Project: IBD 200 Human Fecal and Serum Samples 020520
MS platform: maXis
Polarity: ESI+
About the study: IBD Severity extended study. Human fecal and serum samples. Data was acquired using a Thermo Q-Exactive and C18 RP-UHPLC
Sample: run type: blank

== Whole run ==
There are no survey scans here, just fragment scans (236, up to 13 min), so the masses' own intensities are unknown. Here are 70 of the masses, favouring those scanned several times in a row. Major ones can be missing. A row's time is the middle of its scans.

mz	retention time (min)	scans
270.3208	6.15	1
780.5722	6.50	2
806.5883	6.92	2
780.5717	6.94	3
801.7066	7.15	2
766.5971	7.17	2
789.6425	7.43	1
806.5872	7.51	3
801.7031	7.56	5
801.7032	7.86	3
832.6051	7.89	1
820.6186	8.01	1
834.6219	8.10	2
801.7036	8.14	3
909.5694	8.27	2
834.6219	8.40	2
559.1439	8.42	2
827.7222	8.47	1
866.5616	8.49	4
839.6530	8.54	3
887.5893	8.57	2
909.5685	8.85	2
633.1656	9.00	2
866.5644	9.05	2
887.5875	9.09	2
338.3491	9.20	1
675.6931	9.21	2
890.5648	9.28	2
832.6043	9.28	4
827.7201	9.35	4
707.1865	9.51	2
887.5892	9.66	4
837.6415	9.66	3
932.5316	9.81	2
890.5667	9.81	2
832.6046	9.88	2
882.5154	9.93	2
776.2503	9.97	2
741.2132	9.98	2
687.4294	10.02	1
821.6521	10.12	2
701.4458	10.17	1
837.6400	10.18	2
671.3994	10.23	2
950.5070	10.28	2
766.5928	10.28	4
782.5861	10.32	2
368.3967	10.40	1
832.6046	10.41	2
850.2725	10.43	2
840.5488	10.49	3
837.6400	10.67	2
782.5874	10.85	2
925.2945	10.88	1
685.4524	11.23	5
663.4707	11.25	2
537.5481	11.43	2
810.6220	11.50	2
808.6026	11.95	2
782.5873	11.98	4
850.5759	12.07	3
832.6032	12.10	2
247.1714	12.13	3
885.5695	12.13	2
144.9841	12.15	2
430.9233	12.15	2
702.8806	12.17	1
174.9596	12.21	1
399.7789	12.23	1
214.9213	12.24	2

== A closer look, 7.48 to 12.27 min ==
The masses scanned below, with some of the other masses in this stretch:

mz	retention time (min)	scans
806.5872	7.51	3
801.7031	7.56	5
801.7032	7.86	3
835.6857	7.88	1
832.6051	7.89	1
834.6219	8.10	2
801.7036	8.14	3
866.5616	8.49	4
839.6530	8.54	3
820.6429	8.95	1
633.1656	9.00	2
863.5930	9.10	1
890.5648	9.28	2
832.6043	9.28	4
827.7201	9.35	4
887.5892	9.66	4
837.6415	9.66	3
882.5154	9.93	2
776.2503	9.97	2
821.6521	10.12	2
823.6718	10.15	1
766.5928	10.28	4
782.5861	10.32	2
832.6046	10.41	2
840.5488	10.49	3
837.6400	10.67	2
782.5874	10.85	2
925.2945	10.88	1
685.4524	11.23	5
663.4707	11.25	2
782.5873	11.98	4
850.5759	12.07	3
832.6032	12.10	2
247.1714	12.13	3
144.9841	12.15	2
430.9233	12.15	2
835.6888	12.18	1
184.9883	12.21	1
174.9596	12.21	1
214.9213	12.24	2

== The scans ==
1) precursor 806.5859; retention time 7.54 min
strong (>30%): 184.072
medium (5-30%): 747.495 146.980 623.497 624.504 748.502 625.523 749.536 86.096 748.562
Best ion formula, uncertain: C45H86KNO6P+. Another ion of the same compound would help confirm this. (p = 0.73).
Peak assignments: m/z 86.096 C5H12N+ | m/z 748.502 C41H76KNO6P+ (loss of C4H10)

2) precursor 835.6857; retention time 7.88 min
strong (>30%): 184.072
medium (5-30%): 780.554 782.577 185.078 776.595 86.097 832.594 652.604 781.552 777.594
Best ion formula, uncertain: C46H96N2O8P+. (p = 0.58).
Peak assignments: m/z 86.097 C5H12N+ | m/z 652.604 C44H78NO2+

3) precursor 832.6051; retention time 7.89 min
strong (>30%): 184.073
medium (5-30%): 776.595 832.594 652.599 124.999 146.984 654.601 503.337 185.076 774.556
Tentatively the lipid PS 39:1 (C45H86NO10P, [M+H]+). This scan alone may not settle the call. (p = 0.59).
Peak assignments: m/z 124.999 C2H6O4P+ | m/z 146.984 C4H4O4P+ | m/z 503.337 C23H52O9P+ | m/z 774.556 C42H81NO9P+ (loss of C3H6O)

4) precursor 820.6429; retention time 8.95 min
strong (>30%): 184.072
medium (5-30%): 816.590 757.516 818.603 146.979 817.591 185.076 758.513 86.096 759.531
Best ion formula, uncertain: C45H91NO9P+. (p = 0.64).
Peak assignments: m/z 86.096 C5H12N+

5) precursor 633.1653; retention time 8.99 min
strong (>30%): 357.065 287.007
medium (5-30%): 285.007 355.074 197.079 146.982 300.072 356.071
Likely siloxane background ion. This scan alone may not settle the call. (p = 0.93)

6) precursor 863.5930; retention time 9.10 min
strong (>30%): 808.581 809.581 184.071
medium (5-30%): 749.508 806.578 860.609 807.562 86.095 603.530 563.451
Tentatively the lipid PC 40:8;O (C48H80NO9P, [M+NH4]+). (p = 0.58).
Peak assignments: m/z 86.095 C5H12N+ | m/z 808.581 C46H83NO8P+ (loss of C2HNO) | m/z 809.581 C45H82N2O8P+ (loss of C3H2O)

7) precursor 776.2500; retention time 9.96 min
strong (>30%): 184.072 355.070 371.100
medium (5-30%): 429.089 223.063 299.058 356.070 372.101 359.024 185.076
Likely siloxane background ion. This scan alone may not settle the call. (p = 0.93)

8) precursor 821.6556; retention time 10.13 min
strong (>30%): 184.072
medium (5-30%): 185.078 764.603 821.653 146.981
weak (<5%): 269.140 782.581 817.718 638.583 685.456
Tentatively the lipid SM 43:5;O2 (C48H89N2O6P, [M+H]+). (p = 0.66).
Peak assignments: m/z 764.603 C45H83NO6P+ (loss of C3H7N) | m/z 821.653 C48H90N2O6P+ (precursor)

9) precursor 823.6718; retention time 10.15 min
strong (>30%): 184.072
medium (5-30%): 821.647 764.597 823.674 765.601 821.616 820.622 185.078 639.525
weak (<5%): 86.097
Likely formula C48H91N2O6P ([M+H]+, ion C48H92N2O6P+). (p = 0.80). Likely class: Sphingolipids.
Peak assignments: m/z 86.097 C5H12N+ | m/z 764.597 C45H83NO6P+ (loss of C3H9N) | m/z 823.674 C48H92N2O6P+ (precursor)

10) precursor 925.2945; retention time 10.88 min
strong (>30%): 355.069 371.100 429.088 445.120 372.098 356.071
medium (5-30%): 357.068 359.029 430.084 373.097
Likely siloxane background ion. (p = 0.95)

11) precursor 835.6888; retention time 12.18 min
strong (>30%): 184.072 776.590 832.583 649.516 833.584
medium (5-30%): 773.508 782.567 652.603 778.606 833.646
Likely formula C46H92NO8P ([M+NH4]+, ion C46H96N2O8P+).

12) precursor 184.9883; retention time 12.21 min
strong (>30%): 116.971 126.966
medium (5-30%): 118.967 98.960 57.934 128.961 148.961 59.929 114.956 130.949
Likely inorganic or metal-containing ion. (p = 0.80)

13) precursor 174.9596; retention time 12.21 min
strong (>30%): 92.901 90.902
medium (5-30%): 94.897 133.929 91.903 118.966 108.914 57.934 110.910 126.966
Likely inorganic or metal-containing ion. (p = 0.80)

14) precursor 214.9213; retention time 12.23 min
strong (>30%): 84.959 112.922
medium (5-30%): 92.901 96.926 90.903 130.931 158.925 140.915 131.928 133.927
Likely inorganic or metal-containing ion. (p = 0.80)

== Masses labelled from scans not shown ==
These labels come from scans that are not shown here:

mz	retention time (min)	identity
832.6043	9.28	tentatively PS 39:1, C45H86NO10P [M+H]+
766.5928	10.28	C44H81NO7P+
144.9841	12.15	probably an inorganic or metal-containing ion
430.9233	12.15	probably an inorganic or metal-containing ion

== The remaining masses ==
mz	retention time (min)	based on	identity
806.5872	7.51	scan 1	tentatively C45H86KNO6P+
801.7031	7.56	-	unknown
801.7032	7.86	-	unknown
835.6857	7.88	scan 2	tentatively C46H96N2O8P+
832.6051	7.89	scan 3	tentatively PS 39:1, C45H86NO10P [M+H]+
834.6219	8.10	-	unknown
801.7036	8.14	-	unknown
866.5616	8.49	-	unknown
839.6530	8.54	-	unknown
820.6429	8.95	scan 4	tentatively C45H91NO9P+
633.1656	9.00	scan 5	probably a siloxane background ion
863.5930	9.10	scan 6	tentatively PC 40:8;O, C48H80NO9P [M+NH4]+
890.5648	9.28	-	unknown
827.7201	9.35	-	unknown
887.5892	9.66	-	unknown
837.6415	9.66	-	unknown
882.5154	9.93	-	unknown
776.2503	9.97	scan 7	probably a siloxane background ion
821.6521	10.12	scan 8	tentatively SM 43:5;O2, C48H89N2O6P [M+H]+
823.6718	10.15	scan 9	probably C48H91N2O6P [M+H]+
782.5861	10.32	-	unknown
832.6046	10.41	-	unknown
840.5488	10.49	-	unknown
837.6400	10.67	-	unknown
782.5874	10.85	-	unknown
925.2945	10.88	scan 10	probably a siloxane background ion
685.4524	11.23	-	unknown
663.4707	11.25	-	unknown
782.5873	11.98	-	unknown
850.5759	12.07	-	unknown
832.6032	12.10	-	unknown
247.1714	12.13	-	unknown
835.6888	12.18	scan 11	probably C46H92NO8P [M+NH4]+
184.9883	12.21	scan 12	probably an inorganic or metal-containing ion
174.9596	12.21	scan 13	probably an inorganic or metal-containing ion
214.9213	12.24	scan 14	probably an inorganic or metal-containing ion